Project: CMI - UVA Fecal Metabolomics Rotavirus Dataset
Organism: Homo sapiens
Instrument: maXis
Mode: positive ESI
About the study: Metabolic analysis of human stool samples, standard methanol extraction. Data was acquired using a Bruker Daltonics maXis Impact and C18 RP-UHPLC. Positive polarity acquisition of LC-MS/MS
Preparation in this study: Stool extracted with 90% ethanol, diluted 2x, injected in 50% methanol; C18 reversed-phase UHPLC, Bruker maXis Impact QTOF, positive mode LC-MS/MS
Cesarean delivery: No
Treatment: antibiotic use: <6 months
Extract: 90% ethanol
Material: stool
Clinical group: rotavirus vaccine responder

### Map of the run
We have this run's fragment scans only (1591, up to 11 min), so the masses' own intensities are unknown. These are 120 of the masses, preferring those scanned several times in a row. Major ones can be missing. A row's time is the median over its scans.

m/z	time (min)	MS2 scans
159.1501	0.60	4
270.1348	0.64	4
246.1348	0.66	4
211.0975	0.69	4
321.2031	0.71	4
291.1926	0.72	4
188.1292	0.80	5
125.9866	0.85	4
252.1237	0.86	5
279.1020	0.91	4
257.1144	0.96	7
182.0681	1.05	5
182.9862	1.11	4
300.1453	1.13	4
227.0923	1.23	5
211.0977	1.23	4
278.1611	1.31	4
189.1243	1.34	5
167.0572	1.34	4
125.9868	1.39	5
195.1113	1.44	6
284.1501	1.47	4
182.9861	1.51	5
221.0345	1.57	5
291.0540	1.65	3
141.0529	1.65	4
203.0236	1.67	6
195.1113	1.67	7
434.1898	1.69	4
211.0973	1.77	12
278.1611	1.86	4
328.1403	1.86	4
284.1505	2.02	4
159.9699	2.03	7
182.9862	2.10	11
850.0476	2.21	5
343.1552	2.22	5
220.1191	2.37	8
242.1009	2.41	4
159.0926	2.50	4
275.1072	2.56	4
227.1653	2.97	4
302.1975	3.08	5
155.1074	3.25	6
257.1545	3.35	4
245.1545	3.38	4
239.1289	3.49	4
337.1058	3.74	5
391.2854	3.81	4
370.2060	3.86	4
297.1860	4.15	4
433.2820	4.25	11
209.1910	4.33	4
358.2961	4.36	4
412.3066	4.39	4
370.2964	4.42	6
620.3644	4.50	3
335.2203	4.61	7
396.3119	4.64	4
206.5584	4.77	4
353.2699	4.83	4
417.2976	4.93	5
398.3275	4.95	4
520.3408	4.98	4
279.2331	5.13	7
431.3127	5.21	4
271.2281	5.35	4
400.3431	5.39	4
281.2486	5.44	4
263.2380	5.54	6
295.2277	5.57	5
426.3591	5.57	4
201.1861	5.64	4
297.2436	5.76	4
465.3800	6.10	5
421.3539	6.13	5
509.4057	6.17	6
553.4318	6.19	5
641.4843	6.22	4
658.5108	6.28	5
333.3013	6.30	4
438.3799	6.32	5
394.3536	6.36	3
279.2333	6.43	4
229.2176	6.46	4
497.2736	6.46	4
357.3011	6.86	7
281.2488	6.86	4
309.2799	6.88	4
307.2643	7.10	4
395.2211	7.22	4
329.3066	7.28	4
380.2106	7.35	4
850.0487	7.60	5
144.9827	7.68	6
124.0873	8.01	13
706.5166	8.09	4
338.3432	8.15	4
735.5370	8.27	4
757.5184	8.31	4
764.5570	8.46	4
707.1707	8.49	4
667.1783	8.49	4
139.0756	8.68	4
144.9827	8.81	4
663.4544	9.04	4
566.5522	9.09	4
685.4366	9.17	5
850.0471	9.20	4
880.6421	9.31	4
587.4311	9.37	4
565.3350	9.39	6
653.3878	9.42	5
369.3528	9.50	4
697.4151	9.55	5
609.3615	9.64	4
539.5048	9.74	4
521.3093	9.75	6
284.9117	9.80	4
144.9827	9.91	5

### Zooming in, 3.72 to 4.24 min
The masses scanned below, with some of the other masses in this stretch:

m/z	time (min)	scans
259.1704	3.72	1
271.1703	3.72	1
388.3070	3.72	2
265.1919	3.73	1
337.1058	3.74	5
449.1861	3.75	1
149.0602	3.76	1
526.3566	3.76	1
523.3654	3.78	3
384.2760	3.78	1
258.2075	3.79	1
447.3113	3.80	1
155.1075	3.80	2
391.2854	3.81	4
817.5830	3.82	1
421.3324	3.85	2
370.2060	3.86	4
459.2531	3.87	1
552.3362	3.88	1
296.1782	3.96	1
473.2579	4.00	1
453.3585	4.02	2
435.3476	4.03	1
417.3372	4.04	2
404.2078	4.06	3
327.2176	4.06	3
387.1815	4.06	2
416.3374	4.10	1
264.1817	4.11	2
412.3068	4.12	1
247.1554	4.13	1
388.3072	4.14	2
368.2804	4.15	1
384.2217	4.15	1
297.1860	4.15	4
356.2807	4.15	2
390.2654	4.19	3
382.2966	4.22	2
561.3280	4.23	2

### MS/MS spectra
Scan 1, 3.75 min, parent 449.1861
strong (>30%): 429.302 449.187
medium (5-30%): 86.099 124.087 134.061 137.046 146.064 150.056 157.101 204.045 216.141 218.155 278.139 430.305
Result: C21H29N4O5S+; most likely C21H28N4O5S as [M+H]+. No structure assigned. This scan alone may not settle the call.
Assigned peaks: 124.087 = C6H10N3+; 134.061 = C8H8NO+; 146.064 = C6H12NOS+; 150.056 = C8H8NO2+; 157.101 = C12H13+; 218.155 = C14H20NO+; 278.139 = C15H20NO4+; 449.187 = C21H29N4O5S+ precursor

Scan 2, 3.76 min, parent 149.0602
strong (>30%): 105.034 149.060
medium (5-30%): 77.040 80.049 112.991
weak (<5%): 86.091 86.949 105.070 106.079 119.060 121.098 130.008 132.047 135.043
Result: C9H9O2+; most likely C9H8O2 as [M+H]+. No structure assigned.
Assigned peaks: 77.040 = C6H5+ (C3H4O2 lost); 105.034 = C7H5O+ (C2H4O lost); 105.070 = C8H9+ (CO2 lost); 149.060 = C9H9O2+ precursor
Chance of each structure for C9H8O2 [M+H]+: Cinnamic acid, O=C(O)C=Cc1ccccc1, p=39%; Vinyl benzoate, C=COC(=O)c1ccccc1, p=20%; none of these, p=41%

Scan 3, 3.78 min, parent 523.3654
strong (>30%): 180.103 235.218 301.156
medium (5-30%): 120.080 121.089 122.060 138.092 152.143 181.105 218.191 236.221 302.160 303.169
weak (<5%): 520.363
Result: Small ions: 152.143 C10H18N+, 120.080 C8H10N+.

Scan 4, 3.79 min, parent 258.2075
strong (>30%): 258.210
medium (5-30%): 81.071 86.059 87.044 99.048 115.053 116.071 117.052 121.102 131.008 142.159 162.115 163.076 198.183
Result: Small ions: 142.159 C9H20N+, 116.071 C5H10NO2+, 87.044 C4H7O2+, 81.071 C6H9+.

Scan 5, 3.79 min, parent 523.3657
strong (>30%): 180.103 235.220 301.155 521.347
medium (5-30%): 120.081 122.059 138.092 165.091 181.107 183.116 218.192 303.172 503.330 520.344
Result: Small ions: 138.092 C8H12NO+, 120.081 C8H10N+.

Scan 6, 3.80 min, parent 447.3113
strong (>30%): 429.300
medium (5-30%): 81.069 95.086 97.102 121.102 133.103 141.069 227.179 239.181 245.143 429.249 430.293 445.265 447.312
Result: Tentative composition C27H43O5+.
Assigned peaks: 95.086 = C7H11+; 97.102 = C7H13+; 121.102 = C9H13+; 227.179 = C17H23+; 239.181 = C18H23+; 429.300 = C27H41O4+ (H2O lost); 447.312 = C27H43O5+ precursor
Chance of each structure for C27H42O5 [M+H]+: CC1CCC2(OC1)OC1CC3C4CC(=O)C5(O)CC(O)CCC5(C)C4CCC3(C)C1C2C, p=16%; CC1CCC2(OC1)OC1CC3C4CCC5CC(O)CCC5(C)C4C(=O)C(O)C3(C)C1C2C, p=14%; none of these, p=70%

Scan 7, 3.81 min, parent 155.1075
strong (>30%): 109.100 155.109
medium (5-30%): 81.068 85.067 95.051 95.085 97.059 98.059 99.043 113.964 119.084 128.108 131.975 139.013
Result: The ion is C9H15O2+. This scan alone may not settle the call.

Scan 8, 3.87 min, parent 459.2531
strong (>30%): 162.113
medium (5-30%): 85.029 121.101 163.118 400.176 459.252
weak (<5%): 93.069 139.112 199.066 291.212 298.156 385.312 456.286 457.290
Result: Small ions: 162.113 C7H16NO3+, 121.101 C9H13+, 85.029 C4H5O2+.

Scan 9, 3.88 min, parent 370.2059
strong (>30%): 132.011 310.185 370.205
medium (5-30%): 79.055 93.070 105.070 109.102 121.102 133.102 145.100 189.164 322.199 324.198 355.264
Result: Tentative composition C19H32NO4S+.
Assigned peaks: 79.055 = C6H7+; 93.070 = C7H9+; 105.070 = C8H9+; 109.102 = C8H13+; 121.102 = C9H13+; 133.102 = C10H13+; 189.164 = C14H21+; 310.185 = C17H28NO2S+ (C2H4O2 lost); 370.205 = C19H32NO4S+ precursor

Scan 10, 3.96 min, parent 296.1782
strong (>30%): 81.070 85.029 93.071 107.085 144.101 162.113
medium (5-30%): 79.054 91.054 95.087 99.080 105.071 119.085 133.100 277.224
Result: Small ions: 119.085 C9H11+, 107.085 C8H11+, 105.071 C8H9+, 93.071 C7H9+, 91.054 C7H7+, 85.029 C4H5O2+, 81.070 C6H9+, 79.054 C6H7+.

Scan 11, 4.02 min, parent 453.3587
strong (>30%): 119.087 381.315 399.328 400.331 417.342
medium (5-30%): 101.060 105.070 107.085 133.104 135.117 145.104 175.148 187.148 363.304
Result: The ion is C27H49O5+.

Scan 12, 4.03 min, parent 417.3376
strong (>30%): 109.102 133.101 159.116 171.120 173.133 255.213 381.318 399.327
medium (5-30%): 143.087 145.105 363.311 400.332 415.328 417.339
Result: The ion is C27H45O3+.

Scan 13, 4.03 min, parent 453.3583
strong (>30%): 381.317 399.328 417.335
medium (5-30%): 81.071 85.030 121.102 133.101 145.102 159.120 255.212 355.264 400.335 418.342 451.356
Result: The ion is C27H49O5+. Likely class: Steroids and steroid derivatives.
Assigned peaks: 81.071 = C6H9+; 85.030 = C4H5O2+; 121.102 = C9H13+; 133.101 = C10H13+; 145.102 = C11H13+; 355.264 = C24H35O2+; 381.317 = C27H41O+; 399.328 = C27H43O2+ (3 H2O lost); 400.335 = C27H44O2+•
Chance of each structure for C27H48O5 [M+H]+: CC(CCCC(CO)CO)C1CCC2C3C(O)CC4CC(O)CCC4(C)C3C(O)CC12C, p=10%; none of these, p=90%

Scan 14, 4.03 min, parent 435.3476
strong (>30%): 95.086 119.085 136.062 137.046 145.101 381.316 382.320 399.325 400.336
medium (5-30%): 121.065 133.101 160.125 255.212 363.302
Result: The ion is C27H47O4+.

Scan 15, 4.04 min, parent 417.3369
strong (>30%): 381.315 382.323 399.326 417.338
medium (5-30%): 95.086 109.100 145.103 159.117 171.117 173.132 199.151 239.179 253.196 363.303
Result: The ion is C27H45O3+. Likely class: Steroids and steroid derivatives.
Assigned peaks: 95.086 = C7H11+; 159.117 = C12H15+; 171.117 = C13H15+; 381.315 = C27H41O+ (2 H2O lost); 382.323 = C27H42O+•; 399.326 = C27H43O2+ (H2O lost); 417.338 = C27H45O3+ precursor

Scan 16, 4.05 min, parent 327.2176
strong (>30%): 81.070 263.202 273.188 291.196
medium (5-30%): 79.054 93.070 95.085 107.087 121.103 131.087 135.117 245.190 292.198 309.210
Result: C18H31O5+; most likely C18H30O5 as [M+H]+. No structure assigned.
Assigned peaks: 79.054 = C6H7+; 81.070 = C6H9+; 93.070 = C7H9+; 107.087 = C8H11+; 135.117 = C10H15+; 245.190 = C17H25O+; 263.202 = C17H27O2+ (CH2O2 + H2O lost); 291.196 = C18H27O3+ (2 H2O lost)

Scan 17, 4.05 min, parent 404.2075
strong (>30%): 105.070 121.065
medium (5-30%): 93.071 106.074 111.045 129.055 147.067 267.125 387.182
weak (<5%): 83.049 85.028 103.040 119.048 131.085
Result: C22H30NO6+; most likely C22H26O6 as [M+NH4]+. No structure assigned.
Assigned peaks: 85.028 = C4H5O2+; 93.071 = C7H9+; 105.070 = C8H9+; 111.045 = C6H7O2+; 121.065 = C8H9O+; 129.055 = C6H9O3+; 267.125 = C14H19O5+; 387.182 = C22H27O6+ (NH3 lost)
Chance of each structure for C22H26O6 [M+NH4]+: Cc1ccc(C2OC3COC(c4ccc(C)cc4)OC3C(C(O)CO)O2)cc1, p=47%; Cc1ccc(C2OCC(C(O)C(O)C3COC(c4ccc(C)cc4)O3)O2)cc1, p=9%; Cc1ccccc1C1OC2COC(c3ccccc3C)OC2C(C(O)CO)O1, p=4%; Cc1ccc(C2OCC(C3OC(c4ccc(C)cc4)OC3C(O)CO)O2)cc1, p=3%; none of these, p=37%

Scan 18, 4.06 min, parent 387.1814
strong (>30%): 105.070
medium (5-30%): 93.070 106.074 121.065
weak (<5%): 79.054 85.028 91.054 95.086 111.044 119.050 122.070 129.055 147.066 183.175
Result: Appears at about the same time as scan 17, and the two masses fit one molecule, C22H26O6, as [M+NH4]+ there and [M+H]+ here. That would make the ion C22H27O6+.
Assigned peaks: 93.070 = C7H9+; 105.070 = C8H9+; 121.065 = C8H9O+; 129.055 = C6H9O3+

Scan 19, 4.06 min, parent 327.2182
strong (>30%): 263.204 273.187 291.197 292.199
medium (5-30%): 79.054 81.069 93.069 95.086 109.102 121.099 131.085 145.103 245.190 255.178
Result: Tentative composition C18H31O5+. This scan alone may not settle the call.

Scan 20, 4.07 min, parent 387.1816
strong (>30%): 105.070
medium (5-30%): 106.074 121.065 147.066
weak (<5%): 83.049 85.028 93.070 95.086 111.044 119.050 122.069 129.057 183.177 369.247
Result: Comes out with scan 17, and together they fit one molecule, C22H26O6, as [M+NH4]+ there and [M+H]+ here. Tentatively Cc1ccc(C2OC3COC(c4ccc(C)cc4)OC3C(C(O)CO)O2)cc1 (C22H26O6, [M+H]+).
Assigned peaks: 105.070 = C8H9+; 121.065 = C8H9O+; 147.066 = C6H11O4+
Chance of each structure for C22H26O6 [M+H]+: Cc1ccc(C2OC3COC(c4ccc(C)cc4)OC3C(C(O)CO)O2)cc1, p=50%; Cc1ccc(C2OCC(C3OC(c4ccc(C)cc4)OC3C(O)CO)O2)cc1, p=5%; Cc1ccc(C2OCC(C(O)C(O)C3COC(c4ccc(C)cc4)O3)O2)cc1, p=4%; none of these, p=41%

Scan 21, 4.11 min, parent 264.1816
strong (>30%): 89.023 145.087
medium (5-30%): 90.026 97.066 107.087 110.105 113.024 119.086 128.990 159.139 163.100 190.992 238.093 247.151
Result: Tentative composition C12H26NO5+.

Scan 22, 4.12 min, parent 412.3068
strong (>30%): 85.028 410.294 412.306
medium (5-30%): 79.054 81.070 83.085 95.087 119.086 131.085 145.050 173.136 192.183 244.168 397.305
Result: Tentative composition C23H42NO5+.

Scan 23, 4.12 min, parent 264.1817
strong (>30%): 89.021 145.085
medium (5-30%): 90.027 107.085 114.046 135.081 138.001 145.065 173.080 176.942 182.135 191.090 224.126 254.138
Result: Tentative composition C12H26NO5+. Another ion of the same compound would help confirm this.

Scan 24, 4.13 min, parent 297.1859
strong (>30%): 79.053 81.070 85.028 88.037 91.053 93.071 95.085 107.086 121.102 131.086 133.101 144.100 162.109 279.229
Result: The ion is C20H25O2+.

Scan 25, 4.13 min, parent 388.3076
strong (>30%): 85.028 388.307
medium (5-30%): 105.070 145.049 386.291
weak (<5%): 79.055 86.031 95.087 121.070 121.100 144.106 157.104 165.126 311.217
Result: Tentative composition C21H42NO5+.
Assigned peaks: 79.055 = C6H7+; 85.028 = C4H5O2+; 105.070 = C8H9+; 388.307 = C21H42NO5+ precursor

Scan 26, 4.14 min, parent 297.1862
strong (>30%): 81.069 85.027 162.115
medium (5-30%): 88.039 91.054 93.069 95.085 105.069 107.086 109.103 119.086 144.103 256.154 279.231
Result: Tentative composition C20H25O2+. This scan alone may not settle the call.

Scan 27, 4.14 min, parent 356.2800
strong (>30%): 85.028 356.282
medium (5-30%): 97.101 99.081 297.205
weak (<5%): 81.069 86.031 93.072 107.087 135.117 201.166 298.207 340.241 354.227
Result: The ion is C20H38NO4+. Likely class: Fatty Acyls.
Assigned peaks: 85.028 = C4H5O2+; 97.101 = C7H13+; 99.081 = C6H11O+; 135.117 = C10H15+; 356.282 = C20H38NO4+ precursor

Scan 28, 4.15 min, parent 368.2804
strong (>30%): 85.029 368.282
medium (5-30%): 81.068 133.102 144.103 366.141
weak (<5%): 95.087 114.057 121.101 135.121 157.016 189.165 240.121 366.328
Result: The ion is C21H38NO4+. Likely class: Fatty Acyls.
Assigned peaks: 85.029 = C4H5O2+; 121.101 = C9H13+; 133.102 = C10H13+; 144.103 = C7H14NO2+; 189.165 = C14H21+; 368.282 = C21H38NO4+ precursor

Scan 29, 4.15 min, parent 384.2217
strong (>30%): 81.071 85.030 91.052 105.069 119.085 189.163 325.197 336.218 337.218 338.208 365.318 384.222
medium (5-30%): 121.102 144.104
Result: Precursor loses CH4S to 336.218. Small ions: 121.102 C9H13+, 81.071 C6H9+.

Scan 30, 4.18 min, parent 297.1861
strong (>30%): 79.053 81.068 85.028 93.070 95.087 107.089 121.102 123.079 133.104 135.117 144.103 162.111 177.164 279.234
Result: Tentative composition C20H25O2+.

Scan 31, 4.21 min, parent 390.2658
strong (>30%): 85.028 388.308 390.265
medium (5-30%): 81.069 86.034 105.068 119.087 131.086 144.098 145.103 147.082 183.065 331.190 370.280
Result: The ion is C23H36NO4+. This scan alone may not settle the call.
Assigned peaks: 81.069 = C6H9+; 85.028 = C4H5O2+; 131.086 = C10H11+; 145.103 = C11H13+; 331.190 = C20H27O4+ (C3H9N lost); 390.265 = C23H36NO4+ precursor

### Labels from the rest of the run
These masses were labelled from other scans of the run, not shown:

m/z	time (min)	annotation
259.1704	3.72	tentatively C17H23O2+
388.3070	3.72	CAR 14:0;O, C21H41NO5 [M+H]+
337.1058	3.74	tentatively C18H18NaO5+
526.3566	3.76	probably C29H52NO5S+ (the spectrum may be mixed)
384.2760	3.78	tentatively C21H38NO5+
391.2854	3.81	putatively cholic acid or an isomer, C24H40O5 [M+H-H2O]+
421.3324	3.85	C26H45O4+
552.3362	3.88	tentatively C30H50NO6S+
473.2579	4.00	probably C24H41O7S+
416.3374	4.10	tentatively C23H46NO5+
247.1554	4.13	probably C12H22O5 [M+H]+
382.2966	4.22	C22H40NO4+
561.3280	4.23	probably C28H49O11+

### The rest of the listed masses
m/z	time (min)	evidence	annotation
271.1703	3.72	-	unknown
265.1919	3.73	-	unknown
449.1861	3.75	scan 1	probably C21H28N4O5S [M+H]+
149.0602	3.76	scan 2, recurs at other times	probably C9H8O2 [M+H]+ (perhaps background, or a peak's tail)
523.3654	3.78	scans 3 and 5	unknown
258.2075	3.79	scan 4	unknown
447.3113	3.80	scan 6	tentatively C27H43O5+
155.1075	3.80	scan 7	probably C9H15O2+
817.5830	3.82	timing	probably [2M+H]+ of the molecule that gives 391.2854 (putatively cholic acid or an isomer)
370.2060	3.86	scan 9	tentatively C19H32NO4S+
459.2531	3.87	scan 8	unknown
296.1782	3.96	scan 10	unknown
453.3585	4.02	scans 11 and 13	probably C27H49O5+
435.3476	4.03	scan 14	probably C27H47O4+
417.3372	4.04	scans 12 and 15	probably C27H45O3+
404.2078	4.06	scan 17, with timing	probably [M+NH4]+ of the molecule that gives 387.1815 (C22H26O6)
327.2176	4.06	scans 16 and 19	probably C18H30O5 [M+H]+
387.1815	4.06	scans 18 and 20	tentatively Cc1ccc(C2OC3COC(c4ccc(C)cc4)OC3C(C(O)CO)O2)cc1, C22H26O6 [M+H]+
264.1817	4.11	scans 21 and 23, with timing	probably [M+NH4]+ of the molecule that gives 247.1554 (C12H22O5)
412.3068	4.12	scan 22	tentatively C23H42NO5+
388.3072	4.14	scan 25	tentatively C21H42NO5+
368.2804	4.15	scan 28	C21H38NO4+
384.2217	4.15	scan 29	unknown
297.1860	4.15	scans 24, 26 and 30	probably C20H25O2+
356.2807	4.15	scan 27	C20H38NO4+
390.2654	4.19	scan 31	probably C23H36NO4+

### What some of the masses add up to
- At 3.81 min, 2 masses probably come from one molecule, putatively cholic acid or an isomer (C24H40O5): 391.2854 [M+H-H2O]+ and 817.5830 [2M+H]+.
- At 4.06 min, 2 masses probably come from one molecule, tentatively Cc1ccc(C2OC3COC(c4ccc(C)cc4)OC3C(C(O)CO)O2)cc1 (C22H26O6): 387.1815 [M+H]+ and 404.2078 [M+NH4]+.
- At 4.13 min, 2 masses probably come from one molecule, C12H22O5: 247.1554 [M+H]+ and 264.1817 [M+NH4]+.